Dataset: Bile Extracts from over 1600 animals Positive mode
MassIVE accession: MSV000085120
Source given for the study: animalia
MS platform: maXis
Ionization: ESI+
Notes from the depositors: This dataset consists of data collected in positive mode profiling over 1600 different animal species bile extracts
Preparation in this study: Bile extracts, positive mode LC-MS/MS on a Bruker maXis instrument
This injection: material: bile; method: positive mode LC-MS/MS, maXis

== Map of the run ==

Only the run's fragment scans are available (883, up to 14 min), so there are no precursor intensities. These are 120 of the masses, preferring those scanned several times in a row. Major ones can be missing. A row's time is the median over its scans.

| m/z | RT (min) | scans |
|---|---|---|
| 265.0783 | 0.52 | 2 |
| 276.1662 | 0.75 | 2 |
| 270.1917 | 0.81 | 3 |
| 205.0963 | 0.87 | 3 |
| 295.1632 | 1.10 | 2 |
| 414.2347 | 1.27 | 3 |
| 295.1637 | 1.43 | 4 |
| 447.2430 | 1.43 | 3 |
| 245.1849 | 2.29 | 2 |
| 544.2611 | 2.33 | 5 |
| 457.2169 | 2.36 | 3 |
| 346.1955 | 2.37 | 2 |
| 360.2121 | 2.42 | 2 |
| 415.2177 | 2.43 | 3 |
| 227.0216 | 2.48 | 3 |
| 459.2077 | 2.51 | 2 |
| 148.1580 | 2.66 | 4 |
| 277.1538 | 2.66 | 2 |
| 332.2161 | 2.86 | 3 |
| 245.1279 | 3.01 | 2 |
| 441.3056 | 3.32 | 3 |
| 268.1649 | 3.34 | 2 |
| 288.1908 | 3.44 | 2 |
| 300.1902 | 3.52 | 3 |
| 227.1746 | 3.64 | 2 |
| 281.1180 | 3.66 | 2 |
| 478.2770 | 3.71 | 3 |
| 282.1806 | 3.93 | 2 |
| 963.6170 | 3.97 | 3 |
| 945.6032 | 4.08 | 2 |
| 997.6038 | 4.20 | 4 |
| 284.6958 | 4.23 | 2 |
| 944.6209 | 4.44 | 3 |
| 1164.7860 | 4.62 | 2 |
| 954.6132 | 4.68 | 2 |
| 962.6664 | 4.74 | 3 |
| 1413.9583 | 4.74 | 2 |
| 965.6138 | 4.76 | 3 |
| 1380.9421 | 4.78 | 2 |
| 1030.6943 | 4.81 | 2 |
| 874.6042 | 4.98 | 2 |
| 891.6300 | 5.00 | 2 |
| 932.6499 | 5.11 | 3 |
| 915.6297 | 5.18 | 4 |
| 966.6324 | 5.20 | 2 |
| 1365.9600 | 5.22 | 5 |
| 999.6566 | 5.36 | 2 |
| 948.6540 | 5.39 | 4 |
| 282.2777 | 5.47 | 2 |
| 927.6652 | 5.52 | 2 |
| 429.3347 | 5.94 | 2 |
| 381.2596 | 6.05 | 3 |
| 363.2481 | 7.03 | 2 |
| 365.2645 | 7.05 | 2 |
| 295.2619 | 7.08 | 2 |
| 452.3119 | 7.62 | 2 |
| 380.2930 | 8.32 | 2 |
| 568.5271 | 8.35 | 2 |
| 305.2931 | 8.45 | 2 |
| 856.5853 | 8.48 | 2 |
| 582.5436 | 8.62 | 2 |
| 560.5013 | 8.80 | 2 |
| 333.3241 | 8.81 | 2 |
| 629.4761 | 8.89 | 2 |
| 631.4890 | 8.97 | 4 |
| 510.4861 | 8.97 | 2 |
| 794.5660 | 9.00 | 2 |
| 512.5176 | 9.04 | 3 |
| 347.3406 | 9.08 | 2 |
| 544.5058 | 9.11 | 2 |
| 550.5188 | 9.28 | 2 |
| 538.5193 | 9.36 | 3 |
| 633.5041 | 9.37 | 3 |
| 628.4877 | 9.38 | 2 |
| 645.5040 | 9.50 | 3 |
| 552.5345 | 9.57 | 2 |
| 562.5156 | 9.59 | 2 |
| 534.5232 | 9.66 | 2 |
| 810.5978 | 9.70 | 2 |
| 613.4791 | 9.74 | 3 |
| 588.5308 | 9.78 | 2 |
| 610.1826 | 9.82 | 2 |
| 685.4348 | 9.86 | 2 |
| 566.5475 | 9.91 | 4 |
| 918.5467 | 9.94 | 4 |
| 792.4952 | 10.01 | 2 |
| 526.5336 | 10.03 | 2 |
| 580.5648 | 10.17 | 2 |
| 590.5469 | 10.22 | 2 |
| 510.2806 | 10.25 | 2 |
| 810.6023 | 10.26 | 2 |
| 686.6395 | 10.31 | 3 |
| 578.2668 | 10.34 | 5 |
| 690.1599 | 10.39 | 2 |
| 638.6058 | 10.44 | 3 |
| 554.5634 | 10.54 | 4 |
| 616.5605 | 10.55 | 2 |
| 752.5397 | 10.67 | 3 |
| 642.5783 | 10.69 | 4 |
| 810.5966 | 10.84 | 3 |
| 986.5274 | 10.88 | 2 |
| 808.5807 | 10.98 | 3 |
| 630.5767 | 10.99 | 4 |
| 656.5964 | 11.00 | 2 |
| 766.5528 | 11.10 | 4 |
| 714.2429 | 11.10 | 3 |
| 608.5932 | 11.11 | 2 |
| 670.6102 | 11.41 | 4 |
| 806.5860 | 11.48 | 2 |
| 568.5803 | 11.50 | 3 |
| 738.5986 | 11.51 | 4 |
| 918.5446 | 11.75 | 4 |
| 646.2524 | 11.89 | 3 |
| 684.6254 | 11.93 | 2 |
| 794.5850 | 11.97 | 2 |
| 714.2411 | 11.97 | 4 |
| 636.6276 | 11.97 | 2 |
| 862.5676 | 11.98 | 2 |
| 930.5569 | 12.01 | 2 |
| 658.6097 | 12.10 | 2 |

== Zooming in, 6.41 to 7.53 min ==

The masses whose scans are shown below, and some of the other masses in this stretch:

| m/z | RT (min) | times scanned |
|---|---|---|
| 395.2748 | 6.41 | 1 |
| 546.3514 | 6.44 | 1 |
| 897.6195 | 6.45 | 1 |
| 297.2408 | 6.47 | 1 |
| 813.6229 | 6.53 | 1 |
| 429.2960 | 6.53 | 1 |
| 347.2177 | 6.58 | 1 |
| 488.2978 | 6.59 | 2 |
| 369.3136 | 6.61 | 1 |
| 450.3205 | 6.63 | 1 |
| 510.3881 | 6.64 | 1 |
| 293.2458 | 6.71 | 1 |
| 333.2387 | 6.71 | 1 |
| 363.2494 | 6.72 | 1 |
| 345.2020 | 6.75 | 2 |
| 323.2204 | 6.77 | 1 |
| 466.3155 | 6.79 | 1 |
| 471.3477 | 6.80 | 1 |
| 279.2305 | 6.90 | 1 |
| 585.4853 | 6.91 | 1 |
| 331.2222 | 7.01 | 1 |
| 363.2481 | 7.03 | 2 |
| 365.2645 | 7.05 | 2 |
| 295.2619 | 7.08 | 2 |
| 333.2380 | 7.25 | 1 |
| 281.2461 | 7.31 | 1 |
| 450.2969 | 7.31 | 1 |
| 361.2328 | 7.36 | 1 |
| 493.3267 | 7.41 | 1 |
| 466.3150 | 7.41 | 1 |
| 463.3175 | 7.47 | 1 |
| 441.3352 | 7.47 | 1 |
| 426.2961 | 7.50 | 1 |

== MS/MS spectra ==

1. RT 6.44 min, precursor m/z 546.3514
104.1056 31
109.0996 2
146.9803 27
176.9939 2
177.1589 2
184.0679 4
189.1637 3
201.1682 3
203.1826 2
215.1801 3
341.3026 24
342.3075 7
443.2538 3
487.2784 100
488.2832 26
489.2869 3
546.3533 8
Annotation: [M+Na]+ of C26H54NO7P. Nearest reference: LPC 18:0; the fit is partial. The spectrum gives chain length, not branching or attachment site. (lysophosphatidylcholine).
Peak assignments: 546.3533 C26H54NNaO7P+ (precursor); 487.2784 C23H45NaO7P+ (C3H9N lost); 341.3026 C21H41O3+; 146.9803 C2H5NaO4P+; 109.0996 C8H13+; 104.1056 C5H14NO+

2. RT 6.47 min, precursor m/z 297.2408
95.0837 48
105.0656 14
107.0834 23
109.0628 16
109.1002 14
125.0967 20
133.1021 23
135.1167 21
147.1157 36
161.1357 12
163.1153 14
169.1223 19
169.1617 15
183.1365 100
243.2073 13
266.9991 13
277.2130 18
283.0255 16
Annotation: Composition C18H33O3+; not identified further. Confidence 0.92.
Peak assignments: 243.2073 C18H27+ (3 H2O lost); 183.1365 C11H19O2+; 169.1223 C10H17O2+; 147.1157 C11H15+; 135.1167 C10H15+; 125.0967 C8H13O+; 109.1002 C8H13+; 109.0628 C7H9O+; 107.0834 C8H11+; 95.0837 C7H11+

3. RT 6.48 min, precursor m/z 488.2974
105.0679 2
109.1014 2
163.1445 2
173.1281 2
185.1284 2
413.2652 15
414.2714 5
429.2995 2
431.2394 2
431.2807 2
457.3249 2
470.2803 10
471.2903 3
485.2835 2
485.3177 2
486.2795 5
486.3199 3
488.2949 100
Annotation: Ion C26H43NNaO6+, likely [M+Na]+ of C26H43NO6; structure open. Confidence 0.97. Class: Steroids and steroid derivatives.
Ranked candidates for C26H43NO6 [M+Na]+: 6% glycohyocholic acid, CC(CCC(=O)NCC(=O)O)C1CCC2C3C(O)C(O)C4CC(O)CCC4(C)C3CCC12C; 4% CC(CCC(=O)NCC(=O)O)C1CCC2C3(O)CCC4CC(O)CCC4(C)C3CC(O)C12C; 4% CC(CCC(=O)NCC(=O)O)C1CCC2C3CC(O)C4CC(O)CCC4(C)C3CC(O)C12C; 3% CC(CCC(=O)NCC(=O)O)C1CCC2C3CC(O)C4(O)CC(O)CCC4(C)C3CCC12C; 3% CC(CCC(=O)O)C1CCC2C3C(O)CC4CC(OC(=O)CN)CCC4(C)C3CC(O)C12C; 80% other
Peak assignments: 488.2949 C26H43NNaO6+ (precursor); 470.2803 C26H41NNaO5+ (H2O lost); 431.2394 C23H36NaO6+ (C3H7N lost); 109.1014 C8H13+

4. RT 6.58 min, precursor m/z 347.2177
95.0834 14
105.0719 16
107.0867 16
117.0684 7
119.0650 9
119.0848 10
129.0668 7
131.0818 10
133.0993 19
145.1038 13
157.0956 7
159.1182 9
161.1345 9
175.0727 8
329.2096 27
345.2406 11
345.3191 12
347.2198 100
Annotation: Tentative composition C21H31O4+. Another ion of the same compound would help confirm this.

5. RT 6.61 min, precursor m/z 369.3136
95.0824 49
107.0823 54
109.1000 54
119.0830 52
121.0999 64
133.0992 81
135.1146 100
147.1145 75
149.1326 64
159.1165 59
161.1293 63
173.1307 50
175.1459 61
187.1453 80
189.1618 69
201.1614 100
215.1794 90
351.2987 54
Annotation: Composition C26H41O+; not identified further. Confidence 0.99.
Peak assignments: 215.1794 C16H23+; 201.1614 C15H21+; 189.1618 C14H21+; 187.1453 C14H19+; 175.1459 C13H19+; 173.1307 C13H17+; 159.1165 C12H15+; 149.1326 C11H17+; 147.1145 C11H15+; 135.1146 C10H15+; 133.0992 C10H13+; 121.0999 C9H13+; 109.1000 C8H13+

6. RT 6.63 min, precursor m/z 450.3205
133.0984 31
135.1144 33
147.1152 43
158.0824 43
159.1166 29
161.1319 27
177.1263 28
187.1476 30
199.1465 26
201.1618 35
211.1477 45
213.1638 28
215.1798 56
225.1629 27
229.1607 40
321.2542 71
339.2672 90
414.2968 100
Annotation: Likely Glycoursodeoxycholic acid, CC(CCC(=O)NCC(=O)O)C1CCC2C3C(O)CC4CC(O)CCC4(C)C3CCC12C (C26H43NO5, [M+H]+). Confidence 0.78. Class: Steroids and steroid derivatives. This scan alone may not settle the call.
Ranked candidates for C26H43NO5 [M+H]+: 78% Glycoursodeoxycholic acid, CC(CCC(=O)NCC(=O)O)C1CCC2C3C(O)CC4CC(O)CCC4(C)C3CCC12C; 3% glycodeoxycholic acid, CC(CCC(=O)NCC(=O)O)C1CCC2C3CCC4CC(O)CCC4(C)C3CC(O)C12C; 19% other
Peak assignments: 414.2968 C26H40NO3+ (2 H2O lost); 339.2672 C24H35O+; 321.2542 C24H33+; 225.1629 C17H21+; 215.1798 C16H23+; 213.1638 C16H21+; 211.1477 C16H19+; 201.1618 C15H21+; 199.1465 C15H19+; 187.1476 C14H19+; 177.1263 C12H17O+; 161.1319 C12H17+; 159.1166 C12H15+; 147.1152 C11H15+

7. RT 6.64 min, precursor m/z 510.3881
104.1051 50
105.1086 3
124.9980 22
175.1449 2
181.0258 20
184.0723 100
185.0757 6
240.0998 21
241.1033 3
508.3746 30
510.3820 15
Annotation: Level 3: C26H56NO6P | [M+H]+ | LPC O-18:0 or isomer.
Peak assignments: 184.0723 C5H15NO4P+; 124.9980 C2H6O4P+; 104.1051 C5H14NO+

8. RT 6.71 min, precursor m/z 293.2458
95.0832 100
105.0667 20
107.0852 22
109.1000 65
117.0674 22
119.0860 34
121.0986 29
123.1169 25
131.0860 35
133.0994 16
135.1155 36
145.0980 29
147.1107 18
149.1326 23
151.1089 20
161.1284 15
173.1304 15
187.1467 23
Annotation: Composition C19H33O2+; not identified further. This scan alone may not settle the call. Some main peaks are unassigned, so the spectrum may be mixed.

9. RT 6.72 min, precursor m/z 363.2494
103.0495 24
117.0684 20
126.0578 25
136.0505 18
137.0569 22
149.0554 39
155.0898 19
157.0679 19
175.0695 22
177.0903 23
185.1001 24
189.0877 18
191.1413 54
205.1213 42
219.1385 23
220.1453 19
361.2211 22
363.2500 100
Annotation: Tentative composition C20H36NaO4+. Another ion of the same compound would help confirm this.

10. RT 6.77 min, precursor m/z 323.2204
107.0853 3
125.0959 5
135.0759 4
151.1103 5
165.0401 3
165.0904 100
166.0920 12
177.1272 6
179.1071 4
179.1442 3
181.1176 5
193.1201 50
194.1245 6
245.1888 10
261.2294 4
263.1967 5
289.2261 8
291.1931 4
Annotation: Ion C19H31O4+, likely [M+H]+ of C19H30O4; structure open. Confidence 0.83.
Peak assignments: 263.1967 C17H27O2+ (C2H4O2 lost); 245.1888 C17H25O+ (C2H6O3 lost); 193.1201 C12H17O2+; 177.1272 C12H17O+; 165.0904 C10H13O2+; 151.1103 C10H15O+; 125.0959 C8H13O+

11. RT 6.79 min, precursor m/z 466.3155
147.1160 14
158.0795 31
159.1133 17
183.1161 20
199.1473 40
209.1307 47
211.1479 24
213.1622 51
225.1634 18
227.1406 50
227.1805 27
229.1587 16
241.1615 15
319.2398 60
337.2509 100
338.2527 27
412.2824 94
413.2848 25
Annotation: Neutral formula C26H43NO6 ([M+H]+); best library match glycocholic acid, SMILES CC(CCC(=O)NCC(=O)O)C1CCC2C3C(O)CC4CC(O)CCC4(C)C3CC(O)C12C. Class: Steroids and steroid derivatives.
Peak assignments: 412.2824 C26H38NO3+ (3 H2O lost); 337.2509 C24H33O+; 319.2398 C24H31+; 229.1587 C16H21O+; 227.1406 C16H19O+; 225.1634 C17H21+; 213.1622 C16H21+; 211.1479 C16H19+; 209.1307 C16H17+; 199.1473 C15H19+; 183.1161 C14H15+; 158.0795 C7H12NO3+ (piece *C(C)CCC(=O)NCC(=O)O); 147.1160 C11H15+

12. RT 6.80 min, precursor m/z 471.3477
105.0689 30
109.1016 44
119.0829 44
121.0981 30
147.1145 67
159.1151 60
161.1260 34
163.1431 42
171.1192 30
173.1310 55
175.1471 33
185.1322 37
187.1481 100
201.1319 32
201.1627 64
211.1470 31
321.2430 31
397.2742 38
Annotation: Composition C30H47O4+; not identified further. Confidence 0.95.
Peak assignments: 397.2742 C26H37O3+ (C4H10O lost); 321.2430 C20H33O3+; 211.1470 C16H19+; 201.1627 C15H21+; 187.1481 C14H19+; 185.1322 C14H17+; 175.1471 C13H19+; 173.1310 C13H17+; 159.1151 C12H15+; 147.1145 C11H15+; 109.1016 C8H13+; 105.0689 C8H9+

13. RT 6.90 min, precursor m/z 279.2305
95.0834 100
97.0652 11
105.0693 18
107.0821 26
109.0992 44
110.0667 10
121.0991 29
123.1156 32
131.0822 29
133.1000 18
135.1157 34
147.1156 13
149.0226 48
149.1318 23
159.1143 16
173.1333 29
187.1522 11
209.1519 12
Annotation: Composition C18H31O2+; not identified further. Confidence 0.99.
Peak assignments: 209.1519 C13H21O2+ (C5H10 lost); 149.1318 C11H17+; 147.1156 C11H15+; 135.1157 C10H15+; 133.1000 C10H13+; 123.1156 C9H15+; 121.0991 C9H13+; 109.0992 C8H13+; 105.0693 C8H9+; 97.0652 C6H9O+; 95.0834 C7H11+

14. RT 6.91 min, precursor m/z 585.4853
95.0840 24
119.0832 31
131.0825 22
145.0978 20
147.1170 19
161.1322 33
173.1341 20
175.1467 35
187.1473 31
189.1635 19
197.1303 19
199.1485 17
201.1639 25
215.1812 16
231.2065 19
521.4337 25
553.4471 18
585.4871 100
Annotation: Composition C38H65O4+; not identified further. Confidence 0.95.
Peak assignments: 585.4871 C38H65O4+ (precursor); 521.4337 C36H57O2+; 201.1639 C15H21+; 199.1485 C15H19+; 197.1303 C15H17+; 189.1635 C14H21+; 187.1473 C14H19+; 175.1467 C13H19+; 161.1322 C12H17+; 147.1170 C11H15+; 119.0832 C9H11+; 95.0840 C7H11+

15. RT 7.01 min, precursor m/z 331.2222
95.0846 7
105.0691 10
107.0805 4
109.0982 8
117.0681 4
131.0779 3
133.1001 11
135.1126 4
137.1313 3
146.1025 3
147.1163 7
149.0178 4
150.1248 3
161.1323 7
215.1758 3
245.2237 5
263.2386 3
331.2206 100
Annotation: Tentatively the lipid FA 18:3;O methyl ester (C19H32O3, [M+Na]+). Another ion of the same compound would help confirm this. Confidence 0.64.
Peak assignments: 331.2206 C19H32NaO3+ (precursor); 161.1323 C12H17+; 147.1163 C11H15+; 137.1313 C10H17+; 133.1001 C10H13+; 105.0691 C8H9+; 95.0846 C7H11+

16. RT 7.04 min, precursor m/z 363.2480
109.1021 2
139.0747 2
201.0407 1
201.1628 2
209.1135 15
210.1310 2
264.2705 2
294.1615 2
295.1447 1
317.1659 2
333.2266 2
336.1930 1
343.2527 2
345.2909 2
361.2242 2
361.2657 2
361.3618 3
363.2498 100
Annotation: Tentative composition C20H36NaO4+. This scan alone may not settle the call.

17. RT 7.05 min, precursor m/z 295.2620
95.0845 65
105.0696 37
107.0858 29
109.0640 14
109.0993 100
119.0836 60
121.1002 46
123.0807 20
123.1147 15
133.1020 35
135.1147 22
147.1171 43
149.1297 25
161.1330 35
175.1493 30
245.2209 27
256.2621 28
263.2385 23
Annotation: Composition C19H35O2+; not identified further. Confidence 0.99.
Peak assignments: 147.1171 C11H15+; 135.1147 C10H15+; 123.1147 C9H15+; 123.0807 C8H11O+; 121.1002 C9H13+; 119.0836 C9H11+; 109.0993 C8H13+; 109.0640 C7H9O+; 107.0858 C8H11+; 105.0696 C8H9+; 95.0845 C7H11+

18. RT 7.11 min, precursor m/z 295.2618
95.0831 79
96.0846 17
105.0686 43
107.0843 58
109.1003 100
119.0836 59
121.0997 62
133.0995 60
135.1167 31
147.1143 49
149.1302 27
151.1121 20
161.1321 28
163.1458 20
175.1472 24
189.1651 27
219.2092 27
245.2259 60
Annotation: Ion C19H35O2+, likely [M+H]+ of C19H34O2; structure open. Confidence 0.83. Class: Fatty Acyls.
Peak assignments: 245.2259 C18H29+; 219.2092 C16H27+ (C3H8O2 lost); 163.1458 C12H19+; 161.1321 C12H17+; 151.1121 C10H15O+; 149.1302 C11H17+; 135.1167 C10H15+; 133.0995 C10H13+; 121.0997 C9H13+; 119.0836 C9H11+; 109.1003 C8H13+; 107.0843 C8H11+; 105.0686 C8H9+

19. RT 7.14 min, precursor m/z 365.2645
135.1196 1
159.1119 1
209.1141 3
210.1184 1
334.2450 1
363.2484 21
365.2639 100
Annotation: Ranked ion formulas (unconfirmed): C22H37O4+ 0.17. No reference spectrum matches.

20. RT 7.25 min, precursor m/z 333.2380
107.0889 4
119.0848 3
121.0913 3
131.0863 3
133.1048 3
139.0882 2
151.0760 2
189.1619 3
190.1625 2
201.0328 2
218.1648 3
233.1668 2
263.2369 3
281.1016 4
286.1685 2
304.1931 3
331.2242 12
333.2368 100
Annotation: Tentative composition C21H33O3+. This scan alone may not settle the call.

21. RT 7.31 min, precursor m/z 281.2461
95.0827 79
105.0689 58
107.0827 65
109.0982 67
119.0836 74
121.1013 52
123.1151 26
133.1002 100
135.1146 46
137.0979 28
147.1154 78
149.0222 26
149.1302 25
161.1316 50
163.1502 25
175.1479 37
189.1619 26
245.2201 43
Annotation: Composition C18H33O2+; not identified further. This scan alone may not settle the call. Some main peaks are unassigned, so the spectrum may be mixed.

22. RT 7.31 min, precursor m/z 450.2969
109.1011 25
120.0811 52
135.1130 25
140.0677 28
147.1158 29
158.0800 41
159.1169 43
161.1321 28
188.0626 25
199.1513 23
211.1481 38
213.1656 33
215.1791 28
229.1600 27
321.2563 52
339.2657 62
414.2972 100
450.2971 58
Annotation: Mass differences fit C5H7NO3 to 321.2563. Small ions: 161.1321 C12H17+, 109.1011 C8H13+. Formula: undetermined. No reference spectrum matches. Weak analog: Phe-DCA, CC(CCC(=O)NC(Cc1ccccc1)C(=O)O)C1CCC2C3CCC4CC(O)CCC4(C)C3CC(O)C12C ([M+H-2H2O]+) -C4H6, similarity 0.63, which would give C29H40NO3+.

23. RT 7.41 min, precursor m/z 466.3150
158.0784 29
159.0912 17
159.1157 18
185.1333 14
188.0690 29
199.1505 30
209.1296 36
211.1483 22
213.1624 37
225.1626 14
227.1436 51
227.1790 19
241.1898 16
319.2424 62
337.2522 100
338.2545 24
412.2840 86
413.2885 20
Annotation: [M+H]+ of C26H43NO6. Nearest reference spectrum glycocholic acid, CC(CCC(=O)NCC(=O)O)C1CCC2C3C(O)CC4CC(O)CCC4(C)C3CC(O)C12C; the fit is partial, so an isomer is as likely.
Peak assignments: 412.2840 C26H38NO3+ (3 H2O lost); 337.2522 C24H33O+; 319.2424 C24H31+; 227.1790 C17H23+; 227.1436 C16H19O+; 225.1626 C17H21+; 213.1624 C16H21+; 211.1483 C16H19+; 209.1296 C16H17+; 159.1157 C12H15+

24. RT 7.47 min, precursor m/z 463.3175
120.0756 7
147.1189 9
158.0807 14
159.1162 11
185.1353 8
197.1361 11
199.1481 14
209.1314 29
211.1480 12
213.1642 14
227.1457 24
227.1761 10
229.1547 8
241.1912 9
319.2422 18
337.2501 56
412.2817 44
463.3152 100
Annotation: Composition C29H44NaO3+; not identified further. Another ion of the same compound would help confirm this. Confidence 0.98.
Peak assignments: 463.3152 C29H44NaO3+ (precursor); 319.2422 C24H31+; 229.1547 C14H22NaO+; 213.1642 C16H21+; 211.1480 C16H19+; 209.1314 C16H17+; 199.1481 C15H19+; 159.1162 C12H15+

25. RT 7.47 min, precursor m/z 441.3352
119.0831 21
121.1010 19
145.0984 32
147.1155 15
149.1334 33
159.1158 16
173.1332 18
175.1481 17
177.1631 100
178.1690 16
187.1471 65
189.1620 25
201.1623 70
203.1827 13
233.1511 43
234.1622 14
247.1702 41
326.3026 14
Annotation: Composition C29H45O3+; not identified further. Confidence 1.00.
Peak assignments: 233.1511 C15H21O2+; 201.1623 C15H21+; 189.1620 C14H21+; 187.1471 C14H19+; 177.1631 C13H21+; 175.1481 C13H19+; 159.1158 C12H15+; 147.1155 C11H15+; 121.1010 C9H13+

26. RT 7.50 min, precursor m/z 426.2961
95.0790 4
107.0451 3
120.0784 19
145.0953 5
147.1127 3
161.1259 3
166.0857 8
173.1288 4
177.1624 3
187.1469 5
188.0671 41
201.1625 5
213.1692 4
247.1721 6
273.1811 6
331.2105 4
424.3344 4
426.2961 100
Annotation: [M+Na]+ of C25H41NO3; a weak lead is Phe-C16:0, CCCCCCCCCCCCCCCC(=O)NC(Cc1ccccc1)C(=O)O or something close to it. Another ion of the same compound would help confirm this. Confidence 0.62.
Peak assignments: 426.2961 C25H41NNaO3+ (precursor); 201.1625 C15H21+; 188.0671 C9H11NNaO2+; 187.1469 C14H19+; 177.1624 C13H21+; 166.0857 C9H12NO2+; 120.0784 C6H11NNa+; 107.0451 C5H8NaO+

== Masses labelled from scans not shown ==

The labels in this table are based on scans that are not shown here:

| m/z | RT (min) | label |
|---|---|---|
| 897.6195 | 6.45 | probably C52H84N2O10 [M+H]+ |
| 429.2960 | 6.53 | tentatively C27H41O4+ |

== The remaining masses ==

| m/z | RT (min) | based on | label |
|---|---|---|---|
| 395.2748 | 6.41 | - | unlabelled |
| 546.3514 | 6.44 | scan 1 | tentatively LPC 18:0 or an isomer, C26H54NO7P [M+Na]+ |
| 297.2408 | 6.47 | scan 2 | C18H33O3+ |
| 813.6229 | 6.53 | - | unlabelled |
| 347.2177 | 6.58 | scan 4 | tentatively C21H31O4+ |
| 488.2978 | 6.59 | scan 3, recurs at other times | probably C26H43NO6 [M+Na]+ (perhaps background, or a peak's tail) |
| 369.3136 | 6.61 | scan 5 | C26H41O+ |
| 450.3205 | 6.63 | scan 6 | likely Glycoursodeoxycholic acid, C26H43NO5 [M+H]+ |
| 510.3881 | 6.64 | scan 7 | tentatively LPC O-18:0 or an isomer, C26H56NO6P [M+H]+ |
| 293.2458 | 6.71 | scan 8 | probably C19H33O2+ (the spectrum may be mixed) |
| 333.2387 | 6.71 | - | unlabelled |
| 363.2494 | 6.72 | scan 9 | tentatively C20H36NaO4+ |
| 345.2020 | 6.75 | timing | probably [M+Na]+ of the molecule that gives 323.2204 (C19H30O4) |
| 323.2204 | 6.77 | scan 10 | probably C19H30O4 [M+H]+ |
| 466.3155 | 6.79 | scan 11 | putatively glycocholic acid, C26H43NO6 [M+H]+ |
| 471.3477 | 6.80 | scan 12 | C30H47O4+ |
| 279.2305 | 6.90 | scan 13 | C18H31O2+ |
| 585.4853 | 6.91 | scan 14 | C38H65O4+ |
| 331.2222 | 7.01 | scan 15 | tentatively FA 18:3;O methyl ester, C19H32O3 [M+Na]+ |
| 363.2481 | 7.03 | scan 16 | tentatively C20H36NaO4+ |
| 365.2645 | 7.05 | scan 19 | unlabelled |
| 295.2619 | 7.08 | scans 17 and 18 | probably C19H34O2 [M+H]+ |
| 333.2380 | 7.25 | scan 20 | tentatively C21H33O3+ |
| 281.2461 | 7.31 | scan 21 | probably C18H33O2+ (the spectrum may be mixed) |
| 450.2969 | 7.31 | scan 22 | unlabelled |
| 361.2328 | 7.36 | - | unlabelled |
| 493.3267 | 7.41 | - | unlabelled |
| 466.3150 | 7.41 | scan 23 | tentatively glycocholic acid or an isomer, C26H43NO6 [M+H]+ |
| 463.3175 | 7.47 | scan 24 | probably C29H44NaO3+ |
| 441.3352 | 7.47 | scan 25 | C29H45O3+ |
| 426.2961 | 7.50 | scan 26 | tentatively Phe-C16:0 or an isomer, C25H41NO3 [M+Na]+ |

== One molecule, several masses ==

- At 6.77 min, 2 masses probably come from one molecule, C19H30O4: 323.2204 [M+H]+ and 345.2020 [M+Na]+.